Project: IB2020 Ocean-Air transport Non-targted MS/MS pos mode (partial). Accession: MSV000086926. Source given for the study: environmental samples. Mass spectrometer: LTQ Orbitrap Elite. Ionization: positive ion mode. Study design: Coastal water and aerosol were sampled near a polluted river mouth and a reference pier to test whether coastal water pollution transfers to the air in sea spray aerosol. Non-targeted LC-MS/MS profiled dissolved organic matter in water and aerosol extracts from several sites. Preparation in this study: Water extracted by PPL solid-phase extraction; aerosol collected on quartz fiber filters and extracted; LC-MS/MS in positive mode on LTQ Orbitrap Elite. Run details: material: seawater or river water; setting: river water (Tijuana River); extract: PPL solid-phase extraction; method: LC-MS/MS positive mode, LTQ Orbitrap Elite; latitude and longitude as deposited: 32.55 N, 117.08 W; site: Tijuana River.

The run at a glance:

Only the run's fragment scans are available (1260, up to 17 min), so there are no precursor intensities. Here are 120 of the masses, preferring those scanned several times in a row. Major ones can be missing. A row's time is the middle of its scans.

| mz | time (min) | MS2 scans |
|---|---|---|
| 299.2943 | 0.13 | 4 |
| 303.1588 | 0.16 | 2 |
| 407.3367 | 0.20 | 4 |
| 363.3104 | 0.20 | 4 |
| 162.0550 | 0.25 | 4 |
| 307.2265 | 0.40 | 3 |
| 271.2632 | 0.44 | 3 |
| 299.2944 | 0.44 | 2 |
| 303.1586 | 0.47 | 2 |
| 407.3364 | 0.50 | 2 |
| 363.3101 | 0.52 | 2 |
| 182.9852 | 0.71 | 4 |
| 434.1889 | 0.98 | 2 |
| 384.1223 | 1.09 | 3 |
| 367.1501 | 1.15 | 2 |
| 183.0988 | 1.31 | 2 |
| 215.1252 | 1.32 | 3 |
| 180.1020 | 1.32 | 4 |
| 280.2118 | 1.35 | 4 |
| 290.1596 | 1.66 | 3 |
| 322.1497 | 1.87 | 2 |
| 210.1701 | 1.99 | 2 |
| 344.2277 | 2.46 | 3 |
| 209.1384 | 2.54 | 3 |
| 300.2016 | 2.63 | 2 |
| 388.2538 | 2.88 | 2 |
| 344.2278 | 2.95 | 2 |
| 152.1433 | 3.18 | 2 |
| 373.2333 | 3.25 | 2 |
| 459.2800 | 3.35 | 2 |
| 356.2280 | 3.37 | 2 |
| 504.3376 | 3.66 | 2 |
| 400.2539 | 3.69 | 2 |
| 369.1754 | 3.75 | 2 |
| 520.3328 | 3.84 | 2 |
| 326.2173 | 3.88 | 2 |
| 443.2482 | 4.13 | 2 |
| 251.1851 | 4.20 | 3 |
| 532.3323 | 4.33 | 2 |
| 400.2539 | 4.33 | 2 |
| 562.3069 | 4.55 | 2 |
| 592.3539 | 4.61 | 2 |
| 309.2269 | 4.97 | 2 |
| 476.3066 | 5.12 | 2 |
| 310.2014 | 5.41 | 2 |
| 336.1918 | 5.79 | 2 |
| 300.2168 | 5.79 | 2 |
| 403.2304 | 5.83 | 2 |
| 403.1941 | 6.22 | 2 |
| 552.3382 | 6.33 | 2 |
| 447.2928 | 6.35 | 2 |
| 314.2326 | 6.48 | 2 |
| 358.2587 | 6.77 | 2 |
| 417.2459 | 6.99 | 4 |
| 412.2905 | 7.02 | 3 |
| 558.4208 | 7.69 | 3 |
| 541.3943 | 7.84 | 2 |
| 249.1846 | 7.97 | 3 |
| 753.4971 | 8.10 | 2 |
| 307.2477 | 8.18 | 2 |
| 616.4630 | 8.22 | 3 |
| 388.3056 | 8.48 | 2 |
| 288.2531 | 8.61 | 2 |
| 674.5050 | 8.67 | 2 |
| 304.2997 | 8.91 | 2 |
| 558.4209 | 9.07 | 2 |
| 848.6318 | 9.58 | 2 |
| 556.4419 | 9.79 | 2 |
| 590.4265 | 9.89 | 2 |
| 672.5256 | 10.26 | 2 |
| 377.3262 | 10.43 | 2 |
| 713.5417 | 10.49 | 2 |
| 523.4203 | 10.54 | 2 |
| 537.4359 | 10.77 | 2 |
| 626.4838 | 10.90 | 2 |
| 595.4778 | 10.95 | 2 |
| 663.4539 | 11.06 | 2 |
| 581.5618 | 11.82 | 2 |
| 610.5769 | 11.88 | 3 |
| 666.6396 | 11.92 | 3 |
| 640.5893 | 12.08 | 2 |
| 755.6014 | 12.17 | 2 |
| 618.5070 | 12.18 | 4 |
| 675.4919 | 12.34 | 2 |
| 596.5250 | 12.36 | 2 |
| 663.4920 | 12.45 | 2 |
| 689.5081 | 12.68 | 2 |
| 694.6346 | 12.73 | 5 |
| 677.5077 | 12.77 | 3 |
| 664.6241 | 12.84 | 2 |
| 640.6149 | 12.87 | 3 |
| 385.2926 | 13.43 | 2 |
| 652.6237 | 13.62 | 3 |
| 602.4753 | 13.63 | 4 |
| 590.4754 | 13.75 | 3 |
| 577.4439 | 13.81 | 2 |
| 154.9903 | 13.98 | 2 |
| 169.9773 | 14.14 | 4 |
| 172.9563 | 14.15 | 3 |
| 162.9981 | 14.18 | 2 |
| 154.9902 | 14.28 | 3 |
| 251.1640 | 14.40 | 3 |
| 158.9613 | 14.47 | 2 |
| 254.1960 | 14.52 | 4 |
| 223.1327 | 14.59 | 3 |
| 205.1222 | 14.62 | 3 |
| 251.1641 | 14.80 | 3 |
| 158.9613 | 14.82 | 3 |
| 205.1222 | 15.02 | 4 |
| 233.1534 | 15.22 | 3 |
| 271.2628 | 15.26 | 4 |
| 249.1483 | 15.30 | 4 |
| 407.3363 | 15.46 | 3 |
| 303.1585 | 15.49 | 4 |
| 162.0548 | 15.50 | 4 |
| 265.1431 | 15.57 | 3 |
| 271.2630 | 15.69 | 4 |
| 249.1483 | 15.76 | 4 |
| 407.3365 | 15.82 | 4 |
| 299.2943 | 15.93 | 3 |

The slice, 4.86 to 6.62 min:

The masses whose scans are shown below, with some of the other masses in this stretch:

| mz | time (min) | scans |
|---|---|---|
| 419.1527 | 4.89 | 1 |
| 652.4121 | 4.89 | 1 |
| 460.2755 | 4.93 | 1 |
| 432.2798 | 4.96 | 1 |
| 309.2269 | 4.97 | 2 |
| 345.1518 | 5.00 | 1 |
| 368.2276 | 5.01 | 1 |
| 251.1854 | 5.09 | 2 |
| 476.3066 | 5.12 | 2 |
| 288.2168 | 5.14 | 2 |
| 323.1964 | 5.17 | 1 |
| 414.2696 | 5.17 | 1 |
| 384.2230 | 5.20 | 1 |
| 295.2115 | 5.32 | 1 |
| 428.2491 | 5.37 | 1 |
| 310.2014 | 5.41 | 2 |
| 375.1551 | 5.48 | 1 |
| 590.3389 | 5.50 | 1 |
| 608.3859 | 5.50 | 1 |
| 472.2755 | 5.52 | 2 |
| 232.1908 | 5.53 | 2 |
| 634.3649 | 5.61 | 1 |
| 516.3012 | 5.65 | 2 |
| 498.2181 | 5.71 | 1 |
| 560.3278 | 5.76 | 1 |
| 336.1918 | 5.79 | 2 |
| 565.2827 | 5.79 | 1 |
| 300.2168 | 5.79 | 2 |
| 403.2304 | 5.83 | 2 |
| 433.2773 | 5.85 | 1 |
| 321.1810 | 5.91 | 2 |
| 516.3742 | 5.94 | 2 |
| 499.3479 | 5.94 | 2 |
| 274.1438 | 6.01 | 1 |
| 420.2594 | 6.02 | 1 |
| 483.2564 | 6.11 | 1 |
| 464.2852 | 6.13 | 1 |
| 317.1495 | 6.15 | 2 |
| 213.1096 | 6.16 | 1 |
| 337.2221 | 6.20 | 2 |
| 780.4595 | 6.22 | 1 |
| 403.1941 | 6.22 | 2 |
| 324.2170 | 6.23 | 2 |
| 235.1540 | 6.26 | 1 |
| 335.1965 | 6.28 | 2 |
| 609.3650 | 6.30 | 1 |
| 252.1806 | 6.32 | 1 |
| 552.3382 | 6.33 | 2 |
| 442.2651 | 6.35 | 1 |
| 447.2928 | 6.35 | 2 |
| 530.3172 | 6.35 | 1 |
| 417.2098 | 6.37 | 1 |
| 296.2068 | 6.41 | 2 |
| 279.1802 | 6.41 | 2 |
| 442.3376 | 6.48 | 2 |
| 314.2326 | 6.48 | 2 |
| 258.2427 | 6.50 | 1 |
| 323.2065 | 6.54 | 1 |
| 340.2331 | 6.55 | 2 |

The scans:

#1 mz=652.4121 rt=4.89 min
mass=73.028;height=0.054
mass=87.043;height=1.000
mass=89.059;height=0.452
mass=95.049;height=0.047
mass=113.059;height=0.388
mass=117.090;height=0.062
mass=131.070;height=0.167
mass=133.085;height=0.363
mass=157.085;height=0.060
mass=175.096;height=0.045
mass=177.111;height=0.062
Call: [M+NH4]+ of C28H58O15; best candidate, uncertain: HO-PEG14-OH, OCCOCCOCCOCCOCCOCCOCCOCCOCCOCCOCCOCCOCCOCCO. Class: Organooxygen compounds.
Candidates for C28H58O15 [M+NH4]+, with the chance of each:
  HO-PEG14-OH, OCCOCCOCCOCCOCCOCCOCCOCCOCCOCCOCCOCCOCCOCCO (0.69)
  other (0.31)
Peak assignments:
  73.028: C3H5O2+
  87.043: C4H7O2+
  89.059: C4H9O2+
  95.049: C6H7O+
  113.059: C6H9O2+
  117.090: C6H13O2+
  131.070: C6H11O3+
  133.085: C6H13O3+
  157.085: C8H13O3+
  175.096: C8H15O4+
  177.111: C8H17O4+

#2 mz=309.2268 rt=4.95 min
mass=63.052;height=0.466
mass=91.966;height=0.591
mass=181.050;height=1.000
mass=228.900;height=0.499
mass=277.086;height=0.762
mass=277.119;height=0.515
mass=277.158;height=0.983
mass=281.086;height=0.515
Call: Tentative composition C15H33O6+. A better scan would help confirm this.

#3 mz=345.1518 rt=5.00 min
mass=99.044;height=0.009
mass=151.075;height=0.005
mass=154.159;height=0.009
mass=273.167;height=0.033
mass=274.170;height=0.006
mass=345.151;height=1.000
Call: Tentative composition C14H26NaO8+. A better scan would help confirm this.
Peak assignments:
  99.044: C5H7O2+
  151.075: C9H11O2+
  273.167: C12H26NaO5+ (C2O3 lost)
  345.151: precursor

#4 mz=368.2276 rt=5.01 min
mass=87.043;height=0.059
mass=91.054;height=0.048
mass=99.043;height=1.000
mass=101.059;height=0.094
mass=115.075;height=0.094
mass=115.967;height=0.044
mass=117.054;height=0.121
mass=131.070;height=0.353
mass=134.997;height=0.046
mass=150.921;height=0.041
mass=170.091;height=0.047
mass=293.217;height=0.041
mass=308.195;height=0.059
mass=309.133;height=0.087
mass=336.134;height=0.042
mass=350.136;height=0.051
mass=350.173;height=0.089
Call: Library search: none. Formula candidates: C16H34NO8+ 0.68. The first would be C16H30O8 as [M+NH4]+. If C16H34NO8+: assigned product ions: 131.070 C6H11O3+, 117.054 C5H9O3+, 115.075 C6H11O2+, 101.059 C5H9O2+, 99.043 C5H7O2+, 91.054 C7H7+, 87.043 C4H7O2+.

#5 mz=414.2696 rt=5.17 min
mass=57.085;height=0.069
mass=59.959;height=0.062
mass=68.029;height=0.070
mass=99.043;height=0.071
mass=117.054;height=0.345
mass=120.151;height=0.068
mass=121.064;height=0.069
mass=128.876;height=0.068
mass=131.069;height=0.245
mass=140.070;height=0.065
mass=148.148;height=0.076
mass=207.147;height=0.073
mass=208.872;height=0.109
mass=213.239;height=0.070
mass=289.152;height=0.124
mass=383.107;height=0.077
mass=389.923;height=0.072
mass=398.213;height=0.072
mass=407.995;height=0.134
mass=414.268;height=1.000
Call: Ion formula C18H40NO9+; adduct and structure open. A better scan would help confirm this.

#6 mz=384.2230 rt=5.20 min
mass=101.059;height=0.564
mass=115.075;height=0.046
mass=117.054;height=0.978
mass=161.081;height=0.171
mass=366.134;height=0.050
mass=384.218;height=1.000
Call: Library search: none. Formula candidates: C16H34NO9+ 0.54. If C16H34NO9+: assigned ions: 161.081 C7H13O4+, 117.054 C5H9O3+, 115.075 C6H11O2+, 101.059 C5H9O2+.

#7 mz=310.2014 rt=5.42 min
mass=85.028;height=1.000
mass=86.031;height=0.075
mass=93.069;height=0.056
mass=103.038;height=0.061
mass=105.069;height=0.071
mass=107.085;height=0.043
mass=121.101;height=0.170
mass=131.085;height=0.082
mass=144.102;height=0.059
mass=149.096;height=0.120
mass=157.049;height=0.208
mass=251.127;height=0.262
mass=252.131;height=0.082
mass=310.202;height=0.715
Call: Fragments are those of a acylcarnitine. Mass fits CAR 10:3, C17H27NO4, as [M+H]+.
Peak assignments:
  85.028: C4H5O2+
  93.069: C7H9+
  103.038: C4H7O3+
  105.069: C8H9+
  107.085: C8H11+
  121.101: C9H13+
  131.085: C10H11+
  144.102: C7H14NO2+
  149.096: C10H13O+
  157.049: C7H9O4+
  251.127: C14H19O4+ (C3H9N lost)
  310.202: precursor

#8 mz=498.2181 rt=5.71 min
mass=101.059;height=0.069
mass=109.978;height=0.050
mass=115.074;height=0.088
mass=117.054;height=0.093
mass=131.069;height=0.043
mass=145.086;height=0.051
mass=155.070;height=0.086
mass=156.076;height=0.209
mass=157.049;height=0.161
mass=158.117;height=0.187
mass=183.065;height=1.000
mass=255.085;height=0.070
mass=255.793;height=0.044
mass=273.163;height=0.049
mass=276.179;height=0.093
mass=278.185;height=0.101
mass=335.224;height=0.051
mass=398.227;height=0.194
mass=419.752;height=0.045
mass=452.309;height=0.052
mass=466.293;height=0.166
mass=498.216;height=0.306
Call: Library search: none. No formula scored well. By mass alone: 158.117 C8H16NO2+, 156.076 C6H10N3O2+, 155.070 C8H11O3+, 117.054 C5H9O3+, 115.074 C6H11O2+, 101.059 C5H9O2+.

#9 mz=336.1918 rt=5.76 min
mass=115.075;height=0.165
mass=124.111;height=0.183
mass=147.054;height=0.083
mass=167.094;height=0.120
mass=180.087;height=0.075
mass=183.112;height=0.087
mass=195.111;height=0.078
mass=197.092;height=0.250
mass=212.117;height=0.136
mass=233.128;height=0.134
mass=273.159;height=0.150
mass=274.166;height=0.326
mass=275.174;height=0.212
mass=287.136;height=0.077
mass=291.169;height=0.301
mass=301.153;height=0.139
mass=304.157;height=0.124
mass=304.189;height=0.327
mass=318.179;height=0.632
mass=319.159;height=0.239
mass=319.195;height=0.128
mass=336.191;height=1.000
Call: C17H26N3O4+; most likely C17H25N3O4 as [M+H]+. No structure assigned.
Peak assignments:
  115.075: C6H11O2+
  124.111: C8H14N+
  147.054: C8H7N2O+
  167.094: C9H13NO2+•
  180.087: C9H12N2O2+•
  183.112: C9H15N2O2+
  195.111: C10H15N2O2+
  197.092: C9H13N2O3+
  233.128: C13H17N2O2+
  273.159: C16H21N2O2+ (CH5NO2 lost)
  274.166: C16H22N2O2+•
  275.174: C16H23N2O2+ (CH3NO2 lost)
  291.169: C16H23N2O3+ (CH3NO lost)
  301.153: C17H21N2O3+ (H2O + NH3 lost)
  318.179: C17H24N3O3+ (H2O lost)
  336.191: precursor

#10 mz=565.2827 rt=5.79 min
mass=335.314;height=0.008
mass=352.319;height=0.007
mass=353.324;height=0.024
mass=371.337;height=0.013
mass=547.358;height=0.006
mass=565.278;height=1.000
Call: Ion formula C24H46NaO13+; adduct and structure open. This ion alone may not settle the call.

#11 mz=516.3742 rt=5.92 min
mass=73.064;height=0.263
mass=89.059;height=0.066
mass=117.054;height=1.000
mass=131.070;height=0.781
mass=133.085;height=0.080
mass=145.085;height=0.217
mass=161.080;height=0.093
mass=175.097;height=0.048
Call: C24H54NO10+; most likely C24H50O10 as [M+NH4]+. No structure assigned. Class: Organooxygen compounds.
Peak assignments:
  73.064: C4H9O+
  89.059: C4H9O2+
  117.054: C5H9O3+
  131.070: C6H11O3+
  133.085: C6H13O3+
  145.085: C7H13O3+
  161.080: C7H13O4+

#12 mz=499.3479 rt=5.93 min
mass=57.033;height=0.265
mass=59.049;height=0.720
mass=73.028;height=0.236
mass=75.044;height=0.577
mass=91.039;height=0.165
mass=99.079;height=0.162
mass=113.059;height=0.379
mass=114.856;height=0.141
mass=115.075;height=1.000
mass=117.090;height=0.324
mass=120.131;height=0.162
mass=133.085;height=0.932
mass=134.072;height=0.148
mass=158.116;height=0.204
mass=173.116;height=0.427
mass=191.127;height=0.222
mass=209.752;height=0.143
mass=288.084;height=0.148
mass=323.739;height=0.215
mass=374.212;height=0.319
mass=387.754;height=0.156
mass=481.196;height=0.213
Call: C24H51O10+; most likely C24H50O10 as [M+H]+. No structure assigned.
Peak assignments:
  57.033: C3H5O+
  59.049: C3H7O+
  73.028: C3H5O2+
  75.044: C3H7O2+
  91.039: C3H7O3+
  99.079: C6H11O+
  113.059: C6H9O2+
  115.075: C6H11O2+
  117.090: C6H13O2+
  133.085: C6H13O3+
  134.072: C9H10O+•
  173.116: C9H17O3+
  191.127: C9H19O4+

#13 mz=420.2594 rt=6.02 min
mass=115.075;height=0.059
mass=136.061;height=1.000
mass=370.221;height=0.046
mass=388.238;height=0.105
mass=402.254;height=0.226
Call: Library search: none. No formula scored well. By mass alone: 136.061 C5H6N5+, 115.075 C6H11O2+.

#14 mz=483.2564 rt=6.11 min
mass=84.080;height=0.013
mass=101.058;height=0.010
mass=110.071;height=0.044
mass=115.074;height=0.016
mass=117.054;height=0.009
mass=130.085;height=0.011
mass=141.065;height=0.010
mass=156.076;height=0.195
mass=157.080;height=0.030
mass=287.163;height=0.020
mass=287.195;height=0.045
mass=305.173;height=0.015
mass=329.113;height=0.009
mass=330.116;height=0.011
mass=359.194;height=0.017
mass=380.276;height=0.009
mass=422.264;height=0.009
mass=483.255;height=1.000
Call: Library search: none. Formula candidates: C21H35N6O7+ 0.10. By mass alone: 156.076 C6H10N3O2+, 141.065 C6H9N2O2+, 130.085 C6H12NO2+, 115.074 C6H11O2+, 110.071 C5H8N3+, 84.080 C5H10N+.

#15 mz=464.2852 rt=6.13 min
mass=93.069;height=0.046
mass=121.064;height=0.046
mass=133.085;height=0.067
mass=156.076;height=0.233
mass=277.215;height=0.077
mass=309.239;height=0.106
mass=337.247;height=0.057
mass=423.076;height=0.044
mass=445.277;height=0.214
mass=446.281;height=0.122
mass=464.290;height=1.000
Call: Ion formula C22H42NO9+; adduct and structure open. A better scan would help confirm this.

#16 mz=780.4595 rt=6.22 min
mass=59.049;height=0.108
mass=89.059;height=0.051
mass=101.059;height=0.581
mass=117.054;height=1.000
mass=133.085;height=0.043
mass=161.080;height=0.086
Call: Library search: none. No formula scored well. By mass alone: 161.080 C7H13O4+, 117.054 C5H9O3+, 101.059 C5H9O2+, 89.059 C4H9O2+, 59.049 C3H7O+.

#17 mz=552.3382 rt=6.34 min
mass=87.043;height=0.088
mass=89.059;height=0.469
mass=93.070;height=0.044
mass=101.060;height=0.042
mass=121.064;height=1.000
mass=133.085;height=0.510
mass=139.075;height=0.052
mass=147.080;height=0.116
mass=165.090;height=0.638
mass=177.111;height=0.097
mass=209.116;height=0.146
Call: Likely OCCOCCOCCOCCOCCOCCOCCOCCOCCOCCOc1ccccc1 (C26H46O11, [M+NH4]+). Class: Phenol ethers.
Candidates for C26H46O11 [M+NH4]+, with the chance of each:
  OCCOCCOCCOCCOCCOCCOCCOCCOCCOCCOc1ccccc1 (0.73)
  other (0.27)
Peak assignments:
  87.043: C4H7O2+
  89.059: C4H9O2+ from *CCOCCO
  93.070: C7H9+
  101.060: C5H9O2+
  121.064: C8H9O+ from *CCOc1ccccc1
  133.085: C6H13O3+ from *CCOCCOCCO
  139.075: C8H11O2+ from *OCCOc1ccccc1
  147.080: C10H11O+
  165.090: C10H13O2+ from *CCOCCOc1ccccc1
  177.111: C8H17O4+ from *CCOCCOCCOCCO
  209.116: C12H17O3+ from *CCOCCOCCOc1ccccc1

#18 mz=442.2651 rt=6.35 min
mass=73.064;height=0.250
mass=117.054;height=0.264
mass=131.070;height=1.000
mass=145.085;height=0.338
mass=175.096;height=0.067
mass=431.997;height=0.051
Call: C19H40NO10+; most likely C19H36O10 as [M+NH4]+. No structure assigned.
Peak assignments:
  73.064: C4H9O+
  117.054: C5H9O3+
  131.070: C6H11O3+
  145.085: C7H13O3+
  175.096: C8H15O4+

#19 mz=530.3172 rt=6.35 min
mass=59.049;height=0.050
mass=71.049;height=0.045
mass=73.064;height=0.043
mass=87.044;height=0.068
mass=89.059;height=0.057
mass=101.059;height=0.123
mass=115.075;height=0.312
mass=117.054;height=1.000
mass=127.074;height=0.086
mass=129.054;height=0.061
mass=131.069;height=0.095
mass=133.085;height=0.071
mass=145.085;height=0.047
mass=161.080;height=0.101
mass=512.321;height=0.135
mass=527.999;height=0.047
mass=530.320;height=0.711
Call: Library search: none. Formula candidates: C23H48NO12+ 0.50. By mass alone: 133.085 C6H13O3+, 131.069 C6H11O3+, 129.054 C6H9O3+, 127.074 C7H11O2+, 117.054 C5H9O3+, 115.075 C6H11O2+, 101.059 C5H9O2+, 89.059 C4H9O2+, 87.044 C4H7O2+, 59.049 C3H7O+.

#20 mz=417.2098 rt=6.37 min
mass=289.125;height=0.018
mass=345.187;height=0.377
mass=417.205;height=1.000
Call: C18H34NaO9+; most likely C18H34O9 as [M+Na]+. No structure assigned. A better scan would help confirm this.
Candidates for C18H34O9 [M+Na]+, with the chance of each:
  C=CCOCCOCCOCCOCCOCCOCCOCCC(=O)O (0.17)
  other (0.83)
Peak assignments:
  345.187: C15H30NaO7+ (C3H4O2 lost)
  417.205: precursor

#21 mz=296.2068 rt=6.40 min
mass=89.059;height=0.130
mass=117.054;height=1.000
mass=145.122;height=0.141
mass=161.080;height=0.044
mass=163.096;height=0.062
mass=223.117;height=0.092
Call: [M+NH4]+ of C13H26O6; best candidate, uncertain: methyl 2-[2-[2-(2-butoxyethoxy)ethoxy]ethoxy]acetate, CCCCOCCOCCOCCOCC(=O)OC.
Candidates for C13H26O6 [M+NH4]+, with the chance of each:
  methyl 2-[2-[2-(2-butoxyethoxy)ethoxy]ethoxy]acetate, CCCCOCCOCCOCCOCC(=O)OC (0.66)
  other (0.34)
Peak assignments:
  89.059: C4H9O2+
  117.054: C5H9O3+
  145.122: C8H17O2+
  161.080: C7H13O4+
  163.096: C7H15O4+
  223.117: C9H19O6+ (C4H11N lost)

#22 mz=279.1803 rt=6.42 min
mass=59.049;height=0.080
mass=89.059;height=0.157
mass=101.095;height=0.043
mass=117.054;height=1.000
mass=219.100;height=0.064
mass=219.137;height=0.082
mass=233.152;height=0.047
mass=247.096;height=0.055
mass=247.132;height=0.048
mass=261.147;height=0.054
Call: Elutes with scan 21, and together they fit one molecule, C13H26O6, as [M+NH4]+ there and [M+H]+ here. [M+H]+ of C13H26O6; best candidate, uncertain: methyl 2-[2-[2-(2-butoxyethoxy)ethoxy]ethoxy]acetate, CCCCOCCOCCOCCOCC(=O)OC.
Candidates for C13H26O6 [M+H]+, with the chance of each:
  methyl 2-[2-[2-(2-butoxyethoxy)ethoxy]ethoxy]acetate, CCCCOCCOCCOCCOCC(=O)OC (0.52)
  CCCCOCCOCCOCCOC(=O)COC (in silico) (0.03)
  other (0.45)
Peak assignments:
  59.049: C3H7O+
  89.059: C4H9O2+
  101.095: C6H13O+
  117.054: C5H9O3+

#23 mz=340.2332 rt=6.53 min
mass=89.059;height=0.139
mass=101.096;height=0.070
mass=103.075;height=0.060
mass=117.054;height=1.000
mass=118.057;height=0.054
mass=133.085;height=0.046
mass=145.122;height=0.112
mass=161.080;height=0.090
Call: Likely CCCCOCCOCCOCCOCCOCC(=O)OC (C15H30O7, [M+NH4]+). Class: Carboxylic acids and derivatives.
Candidates for C15H30O7 [M+NH4]+, with the chance of each:
  CCCCOCCOCCOCCOCCOCC(=O)OC (0.73)
  other (0.27)
Peak assignments:
  89.059: C4H9O2+
  101.096: C6H13O+ from *CCOCCCC
  103.075: C5H11O2+
  117.054: C5H9O3+ from *CCOCC(=O)OC
  133.085: C6H13O3+
  145.122: C8H17O2+ from *CCOCCOCCCC
  161.080: C7H13O4+ from *CCOCCOCC(=O)OC

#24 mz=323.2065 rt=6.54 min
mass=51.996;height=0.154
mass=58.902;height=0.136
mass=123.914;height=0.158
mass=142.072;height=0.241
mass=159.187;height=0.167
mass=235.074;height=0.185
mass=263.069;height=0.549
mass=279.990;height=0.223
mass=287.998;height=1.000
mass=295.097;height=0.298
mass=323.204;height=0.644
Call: Ion formula C15H31O7+; adduct and structure open. This ion alone may not settle the call.

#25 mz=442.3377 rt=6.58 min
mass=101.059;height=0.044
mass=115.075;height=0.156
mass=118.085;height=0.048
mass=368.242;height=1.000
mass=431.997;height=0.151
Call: Ion formula C21H48NO8+; adduct and structure open. A better scan would help confirm this.

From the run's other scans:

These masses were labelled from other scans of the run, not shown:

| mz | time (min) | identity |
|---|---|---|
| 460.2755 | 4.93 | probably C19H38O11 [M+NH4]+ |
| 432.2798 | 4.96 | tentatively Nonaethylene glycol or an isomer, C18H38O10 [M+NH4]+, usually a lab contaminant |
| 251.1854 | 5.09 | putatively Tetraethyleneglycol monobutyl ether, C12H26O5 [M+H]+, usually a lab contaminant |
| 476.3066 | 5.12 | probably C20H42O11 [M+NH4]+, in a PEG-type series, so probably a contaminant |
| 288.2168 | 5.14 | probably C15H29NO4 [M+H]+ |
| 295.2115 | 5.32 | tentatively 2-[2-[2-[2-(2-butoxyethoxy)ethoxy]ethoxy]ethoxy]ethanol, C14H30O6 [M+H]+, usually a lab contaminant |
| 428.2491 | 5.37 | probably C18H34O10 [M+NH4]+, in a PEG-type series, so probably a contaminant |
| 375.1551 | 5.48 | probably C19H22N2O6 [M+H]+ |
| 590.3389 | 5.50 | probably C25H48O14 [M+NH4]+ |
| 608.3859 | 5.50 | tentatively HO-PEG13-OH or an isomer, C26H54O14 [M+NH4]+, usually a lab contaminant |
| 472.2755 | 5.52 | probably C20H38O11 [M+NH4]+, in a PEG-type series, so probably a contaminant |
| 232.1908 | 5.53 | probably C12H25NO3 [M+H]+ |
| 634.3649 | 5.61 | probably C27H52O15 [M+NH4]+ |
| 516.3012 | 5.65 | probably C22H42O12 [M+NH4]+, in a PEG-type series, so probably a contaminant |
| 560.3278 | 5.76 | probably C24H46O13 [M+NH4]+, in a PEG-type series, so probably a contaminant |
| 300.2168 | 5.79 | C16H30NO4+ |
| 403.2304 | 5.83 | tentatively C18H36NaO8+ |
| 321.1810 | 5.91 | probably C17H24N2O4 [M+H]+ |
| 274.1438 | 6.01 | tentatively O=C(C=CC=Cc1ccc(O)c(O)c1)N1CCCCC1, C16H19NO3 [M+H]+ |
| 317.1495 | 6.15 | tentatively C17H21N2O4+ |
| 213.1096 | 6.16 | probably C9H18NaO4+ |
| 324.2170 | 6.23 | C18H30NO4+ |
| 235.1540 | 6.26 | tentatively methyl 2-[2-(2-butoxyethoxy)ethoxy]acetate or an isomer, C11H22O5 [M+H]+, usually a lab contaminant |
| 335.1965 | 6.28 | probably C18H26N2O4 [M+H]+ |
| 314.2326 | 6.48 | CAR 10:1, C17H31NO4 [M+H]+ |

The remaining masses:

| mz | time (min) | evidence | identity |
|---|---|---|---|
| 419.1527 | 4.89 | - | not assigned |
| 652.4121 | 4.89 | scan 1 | tentatively HO-PEG14-OH, C28H58O15 [M+NH4]+, usually a lab contaminant |
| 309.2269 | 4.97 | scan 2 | tentatively C15H33O6+ |
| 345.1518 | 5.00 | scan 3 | tentatively C14H26NaO8+ |
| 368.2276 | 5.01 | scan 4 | not assigned |
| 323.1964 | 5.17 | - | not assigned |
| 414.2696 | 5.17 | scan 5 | probably C18H40NO9+ |
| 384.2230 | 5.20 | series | likely an ethoxylated polymer, in a series with steps of C2H4O |
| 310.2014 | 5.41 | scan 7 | CAR 10:3, C17H27NO4 [M+H]+ |
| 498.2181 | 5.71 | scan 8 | not assigned |
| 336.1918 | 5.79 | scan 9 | probably C17H25N3O4 [M+H]+ |
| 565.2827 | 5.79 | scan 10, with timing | probably [M+Na]+ of the molecule that gives 560.3278 (C24H46O13), in a PEG-type series, so probably a contaminant |
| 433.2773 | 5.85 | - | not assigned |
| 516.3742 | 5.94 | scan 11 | probably C24H50O10 [M+NH4]+ |
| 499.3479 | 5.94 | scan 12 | probably C24H50O10 [M+H]+ |
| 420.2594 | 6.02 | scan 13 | not assigned |
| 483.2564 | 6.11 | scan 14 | not assigned |
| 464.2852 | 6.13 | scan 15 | probably C22H42NO9+ |
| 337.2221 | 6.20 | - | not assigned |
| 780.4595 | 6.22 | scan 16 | not assigned |
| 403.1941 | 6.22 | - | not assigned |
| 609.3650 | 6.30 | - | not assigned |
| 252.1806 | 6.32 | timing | probably [M+NH4]+ of the molecule that gives 235.1540 (tentatively methyl 2-[2-(2-butoxyethoxy)ethoxy]acetate or an isomer), usually a lab contaminant |
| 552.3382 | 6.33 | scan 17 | likely OCCOCCOCCOCCOCCOCCOCCOCCOCCOCCOc1ccccc1, C26H46O11 [M+NH4]+, usually a lab contaminant |
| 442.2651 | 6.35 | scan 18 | probably C19H36O10 [M+NH4]+ |
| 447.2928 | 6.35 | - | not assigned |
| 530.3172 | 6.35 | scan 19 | not assigned |
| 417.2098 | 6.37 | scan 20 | probably C18H34O9 [M+Na]+ |
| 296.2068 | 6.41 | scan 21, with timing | probably [M+NH4]+ of the molecule that gives 279.1802 (C13H26O6), usually a lab contaminant |
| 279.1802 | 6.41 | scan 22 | tentatively methyl 2-[2-[2-(2-butoxyethoxy)ethoxy]ethoxy]acetate, C13H26O6 [M+H]+, usually a lab contaminant |
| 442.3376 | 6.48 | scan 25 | probably C21H48NO8+ |
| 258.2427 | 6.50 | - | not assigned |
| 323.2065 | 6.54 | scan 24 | probably C15H31O7+ |
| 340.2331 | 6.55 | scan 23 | likely CCCCOCCOCCOCCOCCOCC(=O)OC, C15H30O7 [M+NH4]+, usually a lab contaminant |

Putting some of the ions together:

- At 5.76 min, 2 masses probably come from one molecule, C24H46O13, in a PEG-type series, so probably a contaminant: 560.3278 [M+NH4]+ and 565.2827 [M+Na]+.
- At 6.26 min, 2 masses probably come from one molecule, tentatively methyl 2-[2-(2-butoxyethoxy)ethoxy]acetate or an isomer (C11H22O5), usually a lab contaminant: 235.1540 [M+H]+ and 252.1806 [M+NH4]+.
- At 6.41 min, 2 masses probably come from one molecule, tentatively methyl 2-[2-[2-(2-butoxyethoxy)ethoxy]ethoxy]acetate (C13H26O6), usually a lab contaminant: 279.1802 [M+H]+ and 296.2068 [M+NH4]+.